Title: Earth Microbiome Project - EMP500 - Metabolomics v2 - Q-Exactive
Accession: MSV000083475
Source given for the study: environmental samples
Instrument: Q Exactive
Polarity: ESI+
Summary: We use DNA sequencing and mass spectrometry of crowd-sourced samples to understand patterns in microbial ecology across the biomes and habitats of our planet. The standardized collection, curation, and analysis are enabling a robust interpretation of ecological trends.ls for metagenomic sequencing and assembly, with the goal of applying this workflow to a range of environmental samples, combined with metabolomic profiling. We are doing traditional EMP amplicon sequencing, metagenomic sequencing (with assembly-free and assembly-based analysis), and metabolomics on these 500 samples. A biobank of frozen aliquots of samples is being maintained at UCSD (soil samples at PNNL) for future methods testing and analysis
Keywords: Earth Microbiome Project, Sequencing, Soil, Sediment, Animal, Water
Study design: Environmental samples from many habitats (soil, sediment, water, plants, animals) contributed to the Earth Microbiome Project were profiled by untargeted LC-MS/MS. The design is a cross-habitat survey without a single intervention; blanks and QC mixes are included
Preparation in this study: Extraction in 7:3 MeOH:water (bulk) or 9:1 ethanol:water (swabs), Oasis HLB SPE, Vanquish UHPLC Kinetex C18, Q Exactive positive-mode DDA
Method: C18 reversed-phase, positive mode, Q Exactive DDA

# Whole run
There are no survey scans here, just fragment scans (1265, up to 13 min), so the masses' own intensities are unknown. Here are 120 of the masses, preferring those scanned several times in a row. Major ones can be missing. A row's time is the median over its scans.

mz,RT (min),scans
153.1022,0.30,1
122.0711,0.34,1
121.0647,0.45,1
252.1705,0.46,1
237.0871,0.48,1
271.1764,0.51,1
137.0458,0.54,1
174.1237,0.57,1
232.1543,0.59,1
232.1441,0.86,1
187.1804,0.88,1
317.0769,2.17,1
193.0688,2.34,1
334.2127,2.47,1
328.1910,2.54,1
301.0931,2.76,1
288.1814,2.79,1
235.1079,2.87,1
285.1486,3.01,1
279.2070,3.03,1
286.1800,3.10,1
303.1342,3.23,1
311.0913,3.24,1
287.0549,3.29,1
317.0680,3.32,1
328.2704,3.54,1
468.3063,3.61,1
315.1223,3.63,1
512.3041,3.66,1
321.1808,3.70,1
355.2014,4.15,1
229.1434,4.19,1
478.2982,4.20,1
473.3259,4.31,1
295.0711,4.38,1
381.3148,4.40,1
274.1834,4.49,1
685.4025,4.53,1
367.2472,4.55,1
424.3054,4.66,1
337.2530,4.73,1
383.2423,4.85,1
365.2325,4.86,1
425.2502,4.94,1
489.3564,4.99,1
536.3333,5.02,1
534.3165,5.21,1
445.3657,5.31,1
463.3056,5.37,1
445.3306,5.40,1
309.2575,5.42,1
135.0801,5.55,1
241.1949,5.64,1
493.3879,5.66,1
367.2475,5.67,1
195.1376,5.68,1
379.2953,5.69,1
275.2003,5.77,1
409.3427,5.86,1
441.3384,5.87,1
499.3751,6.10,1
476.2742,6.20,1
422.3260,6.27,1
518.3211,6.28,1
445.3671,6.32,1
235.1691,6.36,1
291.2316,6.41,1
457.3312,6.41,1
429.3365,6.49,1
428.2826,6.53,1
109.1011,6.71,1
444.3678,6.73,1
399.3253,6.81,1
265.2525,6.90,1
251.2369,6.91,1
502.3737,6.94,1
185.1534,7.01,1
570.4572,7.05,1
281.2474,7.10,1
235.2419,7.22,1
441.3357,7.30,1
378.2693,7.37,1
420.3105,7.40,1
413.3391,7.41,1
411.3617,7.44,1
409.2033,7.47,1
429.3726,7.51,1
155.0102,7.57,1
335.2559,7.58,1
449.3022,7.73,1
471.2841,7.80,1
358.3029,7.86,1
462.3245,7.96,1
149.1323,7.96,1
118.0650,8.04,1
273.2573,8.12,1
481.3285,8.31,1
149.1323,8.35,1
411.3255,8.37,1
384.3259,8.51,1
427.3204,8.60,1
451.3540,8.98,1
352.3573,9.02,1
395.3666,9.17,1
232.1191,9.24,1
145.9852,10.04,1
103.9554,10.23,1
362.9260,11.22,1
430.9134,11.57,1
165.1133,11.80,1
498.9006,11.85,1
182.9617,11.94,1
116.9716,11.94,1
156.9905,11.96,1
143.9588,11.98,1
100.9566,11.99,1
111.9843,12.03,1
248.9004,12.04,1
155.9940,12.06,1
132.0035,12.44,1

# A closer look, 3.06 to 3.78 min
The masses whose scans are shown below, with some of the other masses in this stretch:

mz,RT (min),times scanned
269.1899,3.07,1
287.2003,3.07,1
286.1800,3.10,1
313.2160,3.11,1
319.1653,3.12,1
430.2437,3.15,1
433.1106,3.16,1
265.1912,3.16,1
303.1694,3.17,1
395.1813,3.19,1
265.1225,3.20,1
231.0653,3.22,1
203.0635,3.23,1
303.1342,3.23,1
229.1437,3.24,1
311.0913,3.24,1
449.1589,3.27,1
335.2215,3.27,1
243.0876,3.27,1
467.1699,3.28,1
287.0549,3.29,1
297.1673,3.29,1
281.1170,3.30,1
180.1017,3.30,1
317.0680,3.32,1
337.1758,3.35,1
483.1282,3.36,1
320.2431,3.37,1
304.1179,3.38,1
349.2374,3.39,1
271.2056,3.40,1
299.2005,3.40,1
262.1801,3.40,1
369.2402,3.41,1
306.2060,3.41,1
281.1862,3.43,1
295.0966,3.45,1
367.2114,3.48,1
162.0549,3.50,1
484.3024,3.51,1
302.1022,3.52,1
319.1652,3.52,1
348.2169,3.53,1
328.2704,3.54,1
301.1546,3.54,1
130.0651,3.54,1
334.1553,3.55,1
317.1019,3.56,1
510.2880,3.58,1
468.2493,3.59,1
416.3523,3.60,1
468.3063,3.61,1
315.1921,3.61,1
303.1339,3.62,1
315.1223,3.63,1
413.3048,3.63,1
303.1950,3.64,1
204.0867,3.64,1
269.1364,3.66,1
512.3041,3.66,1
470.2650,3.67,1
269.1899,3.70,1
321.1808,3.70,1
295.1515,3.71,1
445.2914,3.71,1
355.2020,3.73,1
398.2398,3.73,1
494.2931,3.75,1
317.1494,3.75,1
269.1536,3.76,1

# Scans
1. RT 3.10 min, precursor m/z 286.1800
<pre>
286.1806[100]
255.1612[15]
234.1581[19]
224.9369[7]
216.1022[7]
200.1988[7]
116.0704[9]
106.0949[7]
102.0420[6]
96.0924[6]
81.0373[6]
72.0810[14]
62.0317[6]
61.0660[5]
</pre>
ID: Ion formula C18H24NO2+; adduct and structure open. This scan alone may not settle the call.

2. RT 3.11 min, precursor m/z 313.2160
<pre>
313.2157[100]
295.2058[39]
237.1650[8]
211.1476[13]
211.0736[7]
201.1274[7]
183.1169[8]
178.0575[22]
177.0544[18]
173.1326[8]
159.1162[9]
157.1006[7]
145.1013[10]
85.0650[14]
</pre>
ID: Ion formula C21H29O2+; adduct and structure open.
Fragment ions:
- m/z 313.2157 C21H29O2+ (precursor)
- m/z 295.2058 C21H27O+ loss of H2O
- m/z 211.1476 C16H19+
- m/z 201.1274 C14H17O+
- m/z 183.1169 C14H15+
- m/z 173.1326 C13H17+
- m/z 159.1162 C12H15+
- m/z 157.1006 C12H13+
- m/z 145.1013 C11H13+
- m/z 85.0650 C5H9O+

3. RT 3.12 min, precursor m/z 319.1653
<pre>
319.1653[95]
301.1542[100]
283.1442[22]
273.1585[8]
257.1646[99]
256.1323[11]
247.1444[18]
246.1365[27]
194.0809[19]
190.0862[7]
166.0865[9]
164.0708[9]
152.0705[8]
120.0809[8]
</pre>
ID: Ion formula probably C17H23N2O4+.
Fragment ions:
- m/z 319.1653 C17H23N2O4+ (precursor)
- m/z 301.1542 C17H21N2O3+ loss of H2O
- m/z 283.1442 C17H19N2O2+ loss of 2 H2O
- m/z 257.1646 C16H21N2O+ loss of CH2O3
- m/z 256.1323 C16H18NO2+ loss of CH5NO2
- m/z 247.1444 C14H19N2O2+ loss of C3H4O2
- m/z 246.1365 C14H18N2O2+•
- m/z 194.0809 C10H12NO3+
- m/z 190.0862 C11H12NO2+
- m/z 166.0865 C9H12NO2+
- m/z 164.0708 C9H10NO2+
- m/z 152.0705 C8H10NO2+
- m/z 120.0809 C8H10N+
Chance of each structure for C17H22N2O4 [M+H]+:
- CCc1c(Cc2[nH]c(C(=O)O)c(C)c2CC)[nH]c(C(=O)O)c1C: 0.15
- Cc1[nH]c(C(=O)O)c(C)c1CCCc1c(C)[nH]c(C(=O)O)c1C: 0.04
- something else: 0.81

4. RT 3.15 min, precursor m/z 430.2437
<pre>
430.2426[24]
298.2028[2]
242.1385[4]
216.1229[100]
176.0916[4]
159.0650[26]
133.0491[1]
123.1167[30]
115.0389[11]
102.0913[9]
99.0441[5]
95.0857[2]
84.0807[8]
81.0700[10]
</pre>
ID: [M+H]+ of C21H35NO8, probably COC(=O)CCC(=O)OCCN1C(C)(C)CC(OC(=O)CCC(=O)OC)CC1(C)C. Class: Carboxylic acids and derivatives.
Fragment ions:
- m/z 430.2426 C21H36NO8+ (precursor)
- m/z 242.1385 C12H20NO4+
- m/z 216.1229 C10H18NO4+
- m/z 176.0916 C7H14NO4+
- m/z 159.0650 C7H11O4+
- m/z 123.1167 C9H15+
- m/z 115.0389 C5H7O3+
- m/z 102.0913 C5H12NO+
- m/z 99.0441 C5H7O2+
- m/z 84.0807 C5H10N+ tetrahydropyridinium (piperidine type)
- m/z 81.0700 C6H9+
Chance of each structure for C21H35NO8 [M+H]+:
- COC(=O)CCC(=O)OCCN1C(C)(C)CC(OC(=O)CCC(=O)OC)CC1(C)C: 0.78
- something else: 0.22

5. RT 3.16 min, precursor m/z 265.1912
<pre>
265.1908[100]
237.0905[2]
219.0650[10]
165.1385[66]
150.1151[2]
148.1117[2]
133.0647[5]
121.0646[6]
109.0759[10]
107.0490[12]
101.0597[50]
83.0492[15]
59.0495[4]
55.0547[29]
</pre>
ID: Ion formula probably C15H25N2O2+.
Fragment ions:
- m/z 265.1908 C15H25N2O2+ (precursor)
- m/z 165.1385 C10H17N2+
- m/z 133.0647 C9H9O+
- m/z 121.0646 C8H9O+
- m/z 109.0759 C6H9N2+
- m/z 107.0490 C7H7O+
- m/z 101.0597 C5H9O2+
- m/z 83.0492 C5H7O+
- m/z 59.0495 C3H7O+
- m/z 55.0547 C4H7+

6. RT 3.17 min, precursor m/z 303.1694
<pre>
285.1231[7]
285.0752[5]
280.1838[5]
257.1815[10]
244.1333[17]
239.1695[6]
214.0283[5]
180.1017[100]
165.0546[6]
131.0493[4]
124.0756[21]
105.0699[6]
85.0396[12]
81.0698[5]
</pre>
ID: Ion formula probably C17H23N2O3+. This scan alone may not settle the call.
Fragment ions:
- m/z 244.1333 C15H18NO2+ loss of C2H5NO
- m/z 180.1017 C10H14NO2+
- m/z 165.0546 C9H9O3+
- m/z 131.0493 C9H7O+
- m/z 124.0756 C7H10NO+
- m/z 105.0699 C8H9+
- m/z 85.0396 C3H5N2O+
- m/z 81.0698 C6H9+

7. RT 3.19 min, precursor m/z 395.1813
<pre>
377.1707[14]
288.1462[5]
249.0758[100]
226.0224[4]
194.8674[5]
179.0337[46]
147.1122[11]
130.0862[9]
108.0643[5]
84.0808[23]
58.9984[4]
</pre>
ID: Ion formula probably C19H27N2O7+.
Fragment ions:
- m/z 377.1707 C19H25N2O6+ loss of H2O
- m/z 249.0758 C13H13O5+
- m/z 179.0337 C9H7O4+
- m/z 147.1122 C6H15N2O2+
- m/z 130.0862 C6H12NO2+
- m/z 84.0808 C5H10N+

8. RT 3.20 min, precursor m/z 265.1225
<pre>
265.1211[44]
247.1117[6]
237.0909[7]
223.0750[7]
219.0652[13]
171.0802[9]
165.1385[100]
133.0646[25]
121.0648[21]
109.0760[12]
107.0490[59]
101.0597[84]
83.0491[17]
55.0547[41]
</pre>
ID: Ion formula C18H17O2+; adduct and structure open. This scan alone may not settle the call.
Fragment ions:
- m/z 265.1211 C18H17O2+ (precursor)
- m/z 247.1117 C18H15O+ loss of H2O
- m/z 237.0909 C16H13O2+ loss of C2H4
- m/z 223.0750 C15H11O2+ loss of C3H6
- m/z 171.0802 C12H11O+ loss of C6H6O
- m/z 133.0646 C9H9O+
- m/z 121.0648 C8H9O+
- m/z 107.0490 C7H7O+
- m/z 101.0597 C5H9O2+
- m/z 83.0491 C5H7O+
- m/z 55.0547 C4H7+
Chance of each structure:
- Oc1ccc(C2Oc3ccc(O)cc3C3CCCC32)cc1 as [M+H-H2O]+: 0.10
- 4-[4-(4-hydroxyphenyl)cyclohexa-1,4-dien-1-yl]phenol, Oc1ccc(C2=CCC(c3ccc(O)cc3)=CC2)cc1 as [M+H]+: 0.08
- 3'-methyl-2,2'-spirobi[1,3-dihydroindene]-1',5,5'-triol, CC1c2cc(O)ccc2C(O)C12Cc1ccc(O)cc1C2 as [M+H-H2O]+: 0.06
- something else: 0.76

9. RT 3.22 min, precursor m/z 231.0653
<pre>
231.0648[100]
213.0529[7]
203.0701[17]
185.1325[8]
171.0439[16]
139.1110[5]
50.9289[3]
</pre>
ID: Ion formula C13H11O4+; adduct and structure open.
Fragment ions:
- m/z 231.0648 C13H11O4+ (precursor)
- m/z 203.0701 C12H11O3+ loss of CO
- m/z 171.0439 C11H7O2+ loss of C2H4O2
Chance of each structure for C13H10O4 [M+H]+:
- 7-methoxy-2,3-dihydrobenzo[g][1]benzofuran-4,5-dione, COc1ccc2c(c1)C(=O)C(=O)C1=C2OCC1: 0.10
- something else: 0.90

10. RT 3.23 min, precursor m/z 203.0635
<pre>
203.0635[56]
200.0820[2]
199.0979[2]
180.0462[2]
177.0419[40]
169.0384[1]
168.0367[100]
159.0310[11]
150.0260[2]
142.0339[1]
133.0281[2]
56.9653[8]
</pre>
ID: Ion formula probably C11H11N2S+. This scan alone may not settle the call. Much of the strong signal is not assigned to this ion.

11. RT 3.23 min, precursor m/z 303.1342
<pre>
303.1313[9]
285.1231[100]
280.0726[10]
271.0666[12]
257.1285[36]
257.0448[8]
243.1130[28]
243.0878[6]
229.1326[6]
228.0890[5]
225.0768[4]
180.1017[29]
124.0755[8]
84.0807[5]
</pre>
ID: Ion C16H19N2O4+, likely [M+H]+ of C16H18N2O4; structure open.
Fragment ions:
- m/z 303.1313 C16H19N2O4+ (precursor)
- m/z 285.1231 C16H17N2O3+ loss of H2O
- m/z 257.1285 C15H17N2O2+ loss of CH2O2
- m/z 243.1130 C14H15N2O2+ loss of C2H4O2
- m/z 229.1326 C14H17N2O+ loss of C2H2O3
- m/z 180.1017 C10H14NO2+
- m/z 124.0755 C7H10NO+
- m/z 84.0807 C5H10N+
Chance of each structure for C16H18N2O4 [M+H]+:
- C=CC1=C(C)C(=CC2=C(C)C(CCC(=O)O)C(=O)N2)NC1=O: 0.38
- C=CC1=C(C)C(=O)NC1=CC1=C(C)C(CCC(=O)O)C(=O)N1: 0.35
- something else: 0.27

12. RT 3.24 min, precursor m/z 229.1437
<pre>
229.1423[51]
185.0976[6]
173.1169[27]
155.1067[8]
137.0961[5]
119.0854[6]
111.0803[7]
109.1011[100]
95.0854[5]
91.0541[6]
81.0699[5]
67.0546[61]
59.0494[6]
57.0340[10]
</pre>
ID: Ion C12H21O4+, likely [M+H]+ of C12H20O4; structure open.
Fragment ions:
- m/z 229.1423 C12H21O4+ (precursor)
- m/z 173.1169 C9H17O3+ loss of C3H4O
- m/z 155.1067 C9H15O2+ loss of C3H6O2
- m/z 137.0961 C9H13O+ loss of C3H8O3
- m/z 119.0854 C9H11+
- m/z 111.0803 C7H11O+
- m/z 109.1011 C8H13+
- m/z 95.0854 C7H11+
- m/z 91.0541 C7H7+
- m/z 81.0699 C6H9+
- m/z 67.0546 C5H7+
- m/z 59.0494 C3H7O+
- m/z 57.0340 C3H5O+

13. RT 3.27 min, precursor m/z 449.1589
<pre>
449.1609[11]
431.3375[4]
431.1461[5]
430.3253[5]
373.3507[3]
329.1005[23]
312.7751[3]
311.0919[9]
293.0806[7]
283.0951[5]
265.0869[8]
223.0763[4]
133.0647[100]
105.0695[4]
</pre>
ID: Ion formula probably C26H25O7+. Another ion of the same compound would help confirm this.
Fragment ions:
- m/z 449.1609 C26H25O7+ (precursor)
- m/z 311.0919 C18H15O5+
- m/z 293.0806 C18H13O4+
- m/z 133.0647 C9H9O+

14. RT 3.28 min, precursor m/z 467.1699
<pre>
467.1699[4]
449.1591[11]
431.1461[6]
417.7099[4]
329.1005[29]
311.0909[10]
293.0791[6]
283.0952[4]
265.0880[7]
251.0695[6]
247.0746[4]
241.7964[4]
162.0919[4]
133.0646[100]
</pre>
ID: Ion formula probably C26H27O8+. Another ion of the same compound would help confirm this.
Fragment ions:
- m/z 467.1699 C26H27O8+ (precursor)
- m/z 449.1591 C26H25O7+ loss of H2O
- m/z 311.0909 C18H15O5+
- m/z 251.0695 C16H11O3+
- m/z 247.0746 C17H11O2+
- m/z 133.0646 C9H9O+

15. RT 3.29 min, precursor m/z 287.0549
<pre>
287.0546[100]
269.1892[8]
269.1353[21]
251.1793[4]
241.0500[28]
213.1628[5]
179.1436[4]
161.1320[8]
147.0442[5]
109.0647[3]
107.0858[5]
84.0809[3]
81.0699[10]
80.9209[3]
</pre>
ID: Neutral losses: CH2O2 to 241.0500. By mass alone: 84.0809 C5H10N+, 81.0699 C6H9+. Formula: undetermined. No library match.

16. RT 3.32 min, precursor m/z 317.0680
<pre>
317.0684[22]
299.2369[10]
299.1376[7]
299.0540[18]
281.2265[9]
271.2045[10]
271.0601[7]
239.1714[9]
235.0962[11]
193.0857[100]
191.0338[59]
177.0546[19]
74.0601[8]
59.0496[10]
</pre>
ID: Candidate ion formulas, none certain: C16H14ClN2O3+, score 0.55; C13H17O7S+, score 0.13. Top candidate: [M+H]+ of C16H13ClN2O3. Under C16H14ClN2O3+: peaks explained: 177.0546 C10H9O3+, 74.0601 C3H8NO+, 59.0496 C3H7O+. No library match.

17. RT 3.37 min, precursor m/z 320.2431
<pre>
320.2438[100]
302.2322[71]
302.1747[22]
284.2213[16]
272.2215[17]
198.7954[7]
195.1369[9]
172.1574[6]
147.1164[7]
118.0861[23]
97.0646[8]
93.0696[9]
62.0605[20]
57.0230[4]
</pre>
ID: Ion C16H34NO5+, likely [M+H]+ of C16H33NO5; structure open.
Fragment ions:
- m/z 320.2438 C16H34NO5+ (precursor)
- m/z 302.2322 C16H32NO4+ loss of H2O
- m/z 284.2213 C16H30NO3+ loss of 2 H2O
- m/z 272.2215 C15H30NO3+ loss of CH4O2
- m/z 147.1164 C11H15+
- m/z 118.0861 C5H12NO2+
- m/z 97.0646 C6H9O+
- m/z 93.0696 C7H9+
- m/z 62.0605 C2H8NO+

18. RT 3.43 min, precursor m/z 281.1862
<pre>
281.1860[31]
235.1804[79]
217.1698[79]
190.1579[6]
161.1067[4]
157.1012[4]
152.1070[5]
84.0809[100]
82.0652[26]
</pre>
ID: Ion formula probably C15H25N2O3+.
Fragment ions:
- m/z 281.1860 C15H25N2O3+ (precursor)
- m/z 235.1804 C14H23N2O+ loss of CH2O2
- m/z 217.1698 C14H21N2+ loss of CH2O2 + H2O
- m/z 161.1067 C10H13N2+
- m/z 157.1012 C12H13+
- m/z 152.1070 C9H14NO+
- m/z 84.0809 C5H10N+
- m/z 82.0652 C5H8N+

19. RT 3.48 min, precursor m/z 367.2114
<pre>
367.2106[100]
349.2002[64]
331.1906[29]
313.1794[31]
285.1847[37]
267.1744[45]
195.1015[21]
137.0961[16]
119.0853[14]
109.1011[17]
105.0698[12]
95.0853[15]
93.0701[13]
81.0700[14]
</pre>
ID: Ion formula C20H31O6+; adduct and structure open.
Fragment ions:
- m/z 367.2106 C20H31O6+ (precursor)
- m/z 349.2002 C20H29O5+ loss of H2O
- m/z 331.1906 C20H27O4+ loss of 2 H2O
- m/z 313.1794 C20H25O3+ loss of 3 H2O
- m/z 285.1847 C19H25O2+
- m/z 267.1744 C19H23O+
- m/z 195.1015 C11H15O3+
- m/z 137.0961 C9H13O+
- m/z 119.0853 C9H11+
- m/z 109.1011 C8H13+
- m/z 105.0698 C8H9+
- m/z 95.0853 C7H11+
- m/z 93.0701 C7H9+
- m/z 81.0700 C6H9+

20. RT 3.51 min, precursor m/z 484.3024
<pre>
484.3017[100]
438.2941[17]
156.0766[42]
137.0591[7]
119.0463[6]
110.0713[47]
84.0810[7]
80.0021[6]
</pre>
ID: Ion C24H42N3O7+, likely [M+H]+ of C24H41N3O7; structure open. Class: Carboxylic acids and derivatives.
Fragment ions:
- m/z 484.3017 C24H42N3O7+ (precursor)
- m/z 156.0766 C6H10N3O2+
- m/z 137.0591 C8H9O2+
- m/z 110.0713 C5H8N3+
- m/z 84.0810 C5H10N+
Chance of each structure for C24H41N3O7 [M+H]+:
- CC(CCCCCCCCCC(=O)NC(Cc1cnc[nH]1)C(=O)O)OC1OC(C)C(O)CC1O (in silico): 0.11
- something else: 0.89

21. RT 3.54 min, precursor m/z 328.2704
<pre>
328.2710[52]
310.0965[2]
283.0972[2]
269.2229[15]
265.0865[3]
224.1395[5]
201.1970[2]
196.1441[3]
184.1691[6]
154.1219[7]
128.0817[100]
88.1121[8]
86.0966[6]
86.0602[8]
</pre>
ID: By mass alone: 128.0817 C5H10N3O+, 88.1121 C5H14N+, 86.0966 C5H12N+, 86.0602 C4H8NO+. Candidate ion formulas, none certain: C16H34N5O2+, score 0.30. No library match.

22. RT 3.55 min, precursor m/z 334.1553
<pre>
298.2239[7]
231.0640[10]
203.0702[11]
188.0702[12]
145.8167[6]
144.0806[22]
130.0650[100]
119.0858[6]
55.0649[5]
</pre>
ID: [M+H]+ of C20H19N3O2; best candidate, uncertain: O=C(O)C(Cc1c[nH]c2ccccc12)NCc1c[nH]c2ccccc12. Class: Indoles and derivatives.
Fragment ions:
- m/z 188.0702 C11H10NO2+
- m/z 144.0806 C10H10N+
- m/z 130.0650 C9H8N+
- m/z 119.0858 C9H11+
Chance of each structure for C20H19N3O2 [M+H]+:
- O=C(O)C(Cc1c[nH]c2ccccc12)NCc1c[nH]c2ccccc12: 0.65
- something else: 0.35

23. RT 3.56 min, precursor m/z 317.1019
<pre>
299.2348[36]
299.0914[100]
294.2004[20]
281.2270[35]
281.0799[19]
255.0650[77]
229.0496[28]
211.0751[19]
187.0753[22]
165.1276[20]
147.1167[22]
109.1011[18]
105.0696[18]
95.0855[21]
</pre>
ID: Ion C17H17O6+, likely [M+H]+ of C17H16O6; structure open.
Fragment ions:
- m/z 299.0914 C17H15O5+ loss of H2O
- m/z 281.0799 C17H13O4+ loss of 2 H2O
- m/z 255.0650 C15H11O4+ loss of C2H6O2
- m/z 229.0496 C13H9O4+ loss of C4H8O2
- m/z 211.0751 C14H11O2+
- m/z 187.0753 C12H11O2+
- m/z 105.0696 C8H9+
- m/z 95.0855 C7H11+

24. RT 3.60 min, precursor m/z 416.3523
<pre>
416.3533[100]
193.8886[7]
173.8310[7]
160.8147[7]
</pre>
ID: Ion formula probably C27H46NO2+.

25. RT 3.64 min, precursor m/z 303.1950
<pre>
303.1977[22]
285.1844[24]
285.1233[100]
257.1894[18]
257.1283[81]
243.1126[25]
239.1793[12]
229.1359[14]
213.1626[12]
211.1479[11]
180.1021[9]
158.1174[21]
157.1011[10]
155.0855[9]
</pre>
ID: Ion formula probably C19H27O3+. Much of the strong signal is not assigned to this ion.

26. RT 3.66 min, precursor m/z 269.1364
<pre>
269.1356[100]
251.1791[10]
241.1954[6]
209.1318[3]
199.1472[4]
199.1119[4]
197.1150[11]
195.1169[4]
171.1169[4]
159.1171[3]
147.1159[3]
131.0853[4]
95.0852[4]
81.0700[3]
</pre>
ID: Ion formula probably C12H22NaO5+. The call may need more than this one scan.

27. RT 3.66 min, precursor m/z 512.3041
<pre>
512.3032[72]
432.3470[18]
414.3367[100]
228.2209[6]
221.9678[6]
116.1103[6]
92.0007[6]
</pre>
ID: Ion formula probably C27H46NO6S+. Class: Steroids and steroid derivatives.
Fragment ions:
- m/z 512.3032 C27H46NO6S+ (precursor)
- m/z 432.3470 C27H46NO3+ loss of SO3
- m/z 414.3367 C27H44NO2+ loss of H2O4S

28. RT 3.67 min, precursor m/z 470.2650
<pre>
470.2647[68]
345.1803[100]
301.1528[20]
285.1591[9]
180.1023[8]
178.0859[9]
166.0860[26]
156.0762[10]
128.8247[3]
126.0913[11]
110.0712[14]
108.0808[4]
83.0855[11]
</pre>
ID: Ion formula probably C26H36N3O5+. Possibly formed in the source.
Fragment ions:
- m/z 470.2647 C26H36N3O5+ (precursor)
- m/z 345.1803 C19H25N2O4+
- m/z 285.1591 C17H21N2O2+
- m/z 180.1023 C10H14NO2+
- m/z 178.0859 C10H12NO2+
- m/z 166.0860 C9H12NO2+
- m/z 156.0762 C6H10N3O2+
- m/z 126.0913 C7H12NO+
- m/z 110.0712 C5H8N3+
- m/z 108.0808 C7H10N+
- m/z 83.0855 C6H11+

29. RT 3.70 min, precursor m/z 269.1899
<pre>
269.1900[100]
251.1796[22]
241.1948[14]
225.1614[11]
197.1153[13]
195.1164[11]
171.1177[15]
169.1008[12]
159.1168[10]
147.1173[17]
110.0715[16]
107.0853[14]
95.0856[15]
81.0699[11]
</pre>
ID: Ion formula probably C19H25O+.
Fragment ions:
- m/z 269.1900 C19H25O+ (precursor)
- m/z 251.1796 C19H23+ loss of H2O
- m/z 241.1948 C18H25+ loss of CO
- m/z 195.1164 C15H15+ loss of C4H10O
- m/z 171.1177 C13H15+ loss of C6H10O
- m/z 169.1008 C13H13+
- m/z 159.1168 C12H15+
- m/z 147.1173 C11H15+
- m/z 107.0853 C8H11+
- m/z 95.0856 C7H11+
- m/z 81.0699 C6H9+
Chance of each structure for C19H24O [M+H]+:
- C=C1CC2(C)C(=O)C=CC2C2CCC3=CCCCC3C12: 0.19
- CC12CCC=CC1=CCC1C2=CCC2(C)C(=O)CCC12: 0.09
- CC12CCC3C(=CC=C4C=CCCC43C)C1CCC2=O: 0.06
- something else: 0.66

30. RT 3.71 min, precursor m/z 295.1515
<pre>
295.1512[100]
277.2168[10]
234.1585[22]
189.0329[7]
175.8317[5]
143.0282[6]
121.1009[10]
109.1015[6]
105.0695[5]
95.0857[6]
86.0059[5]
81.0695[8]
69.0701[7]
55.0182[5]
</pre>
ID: Ion formula probably C14H24NaO5+. Another ion of the same compound would help confirm this.
Fragment ions:
- m/z 295.1512 C14H24NaO5+ (precursor)
- m/z 109.1015 C8H13+
- m/z 105.0695 C8H9+
- m/z 95.0857 C7H11+
- m/z 81.0695 C6H9+
- m/z 69.0701 C5H9+
- m/z 55.0182 C3H3O+

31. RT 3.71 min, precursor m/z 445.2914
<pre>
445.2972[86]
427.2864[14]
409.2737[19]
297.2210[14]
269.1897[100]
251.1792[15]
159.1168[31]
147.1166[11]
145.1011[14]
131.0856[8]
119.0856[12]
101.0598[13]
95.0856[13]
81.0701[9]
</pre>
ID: By mass alone: 159.1168 C12H15+, 147.1166 C11H15+, 145.1011 C11H13+, 131.0856 C10H11+, 119.0856 C9H11+, 101.0598 C5H9O2+, 95.0856 C7H11+, 81.0701 C6H9+. Formula: undetermined. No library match.

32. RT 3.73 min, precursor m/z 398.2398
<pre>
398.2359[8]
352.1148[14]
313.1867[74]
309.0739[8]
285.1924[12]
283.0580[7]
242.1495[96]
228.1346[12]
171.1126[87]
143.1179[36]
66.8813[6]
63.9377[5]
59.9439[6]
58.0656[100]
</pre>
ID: Candidate ion formulas, none certain: C18H32N5O5+, score 0.50. Top candidate: [M+H]+ of C18H31N5O5. Under C18H32N5O5+: fragments: 313.1867 C14H25N4O4+, 285.1924 C13H25N4O3+, 242.1495 C11H20N3O3+, 228.1346 C10H18N3O3+, 171.1126 C8H15N2O2+, 143.1179 C7H15N2O+, 58.0656 C3H8N+. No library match.

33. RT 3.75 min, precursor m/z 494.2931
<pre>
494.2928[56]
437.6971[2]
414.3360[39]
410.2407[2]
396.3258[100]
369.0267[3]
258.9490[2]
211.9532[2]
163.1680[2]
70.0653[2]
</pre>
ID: Ion formula probably C27H44NO5S+.
Fragment ions:
- m/z 494.2928 C27H44NO5S+ (precursor)
- m/z 414.3360 C27H44NO2+ loss of SO3
- m/z 396.3258 C27H42NO+ loss of H2O4S

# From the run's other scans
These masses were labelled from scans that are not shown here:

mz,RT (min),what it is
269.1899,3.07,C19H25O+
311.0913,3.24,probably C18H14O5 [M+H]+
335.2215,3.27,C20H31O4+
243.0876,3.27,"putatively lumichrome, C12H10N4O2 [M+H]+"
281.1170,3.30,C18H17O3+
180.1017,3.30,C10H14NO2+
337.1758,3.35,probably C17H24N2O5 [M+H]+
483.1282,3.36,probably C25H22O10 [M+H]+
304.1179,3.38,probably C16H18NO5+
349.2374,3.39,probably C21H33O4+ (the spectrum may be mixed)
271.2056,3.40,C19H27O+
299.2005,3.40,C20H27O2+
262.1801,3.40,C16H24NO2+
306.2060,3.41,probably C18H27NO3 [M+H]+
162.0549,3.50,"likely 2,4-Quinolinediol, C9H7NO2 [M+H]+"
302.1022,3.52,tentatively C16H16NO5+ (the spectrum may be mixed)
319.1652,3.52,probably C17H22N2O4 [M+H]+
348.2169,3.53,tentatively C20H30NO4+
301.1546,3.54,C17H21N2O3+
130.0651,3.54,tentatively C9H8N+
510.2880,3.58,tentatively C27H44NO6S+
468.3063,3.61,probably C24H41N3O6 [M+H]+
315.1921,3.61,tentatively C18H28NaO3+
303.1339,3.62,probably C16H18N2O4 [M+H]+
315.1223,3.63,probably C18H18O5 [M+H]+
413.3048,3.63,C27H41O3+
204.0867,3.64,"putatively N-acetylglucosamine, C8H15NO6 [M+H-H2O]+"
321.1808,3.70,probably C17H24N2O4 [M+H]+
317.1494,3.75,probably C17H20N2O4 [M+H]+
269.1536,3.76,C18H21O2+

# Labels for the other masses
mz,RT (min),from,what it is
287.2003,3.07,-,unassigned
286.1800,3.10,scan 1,probably C18H24NO2+
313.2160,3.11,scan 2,C21H29O2+
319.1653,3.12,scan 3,tentatively C17H23N2O4+
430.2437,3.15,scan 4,"likely COC(=O)CCC(=O)OCCN1C(C)(C)CC(OC(=O)CCC(=O)OC)CC1(C)C, C21H35NO8 [M+H]+, usually a lab contaminant"
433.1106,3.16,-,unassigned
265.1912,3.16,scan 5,tentatively C15H25N2O2+
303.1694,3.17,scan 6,tentatively C17H23N2O3+
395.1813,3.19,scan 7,tentatively C19H27N2O7+
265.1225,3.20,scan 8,probably C18H17O2+
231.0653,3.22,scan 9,C13H11O4+
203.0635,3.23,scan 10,tentatively C11H11N2S+ (the spectrum may be mixed)
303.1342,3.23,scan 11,probably C16H18N2O4 [M+H]+
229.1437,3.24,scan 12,probably C12H20O4 [M+H]+
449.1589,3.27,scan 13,tentatively C26H25O7+
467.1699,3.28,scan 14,tentatively C26H27O8+
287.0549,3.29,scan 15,unassigned
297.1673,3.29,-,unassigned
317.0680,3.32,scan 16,unassigned
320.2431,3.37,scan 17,probably C16H33NO5 [M+H]+
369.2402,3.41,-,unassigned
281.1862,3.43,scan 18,tentatively C15H25N2O3+
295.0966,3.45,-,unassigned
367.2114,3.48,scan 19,C20H31O6+
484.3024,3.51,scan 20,probably C24H41N3O7 [M+H]+
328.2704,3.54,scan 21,unassigned
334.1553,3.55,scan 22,"tentatively O=C(O)C(Cc1c[nH]c2ccccc12)NCc1c[nH]c2ccccc12, C20H19N3O2 [M+H]+"
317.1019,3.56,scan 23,probably C17H16O6 [M+H]+
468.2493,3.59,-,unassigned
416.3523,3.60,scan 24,tentatively C27H46NO2+
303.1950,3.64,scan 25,tentatively C19H27O3+ (the spectrum may be mixed)
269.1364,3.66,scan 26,tentatively C12H22NaO5+
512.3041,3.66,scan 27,tentatively C27H46NO6S+
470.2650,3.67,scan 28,tentatively C26H36N3O5+
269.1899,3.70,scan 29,tentatively C19H25O+
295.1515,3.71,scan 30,tentatively C14H24NaO5+
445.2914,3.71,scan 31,unassigned
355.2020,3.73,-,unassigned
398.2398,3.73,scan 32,unassigned
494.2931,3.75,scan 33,tentatively C27H44NO5S+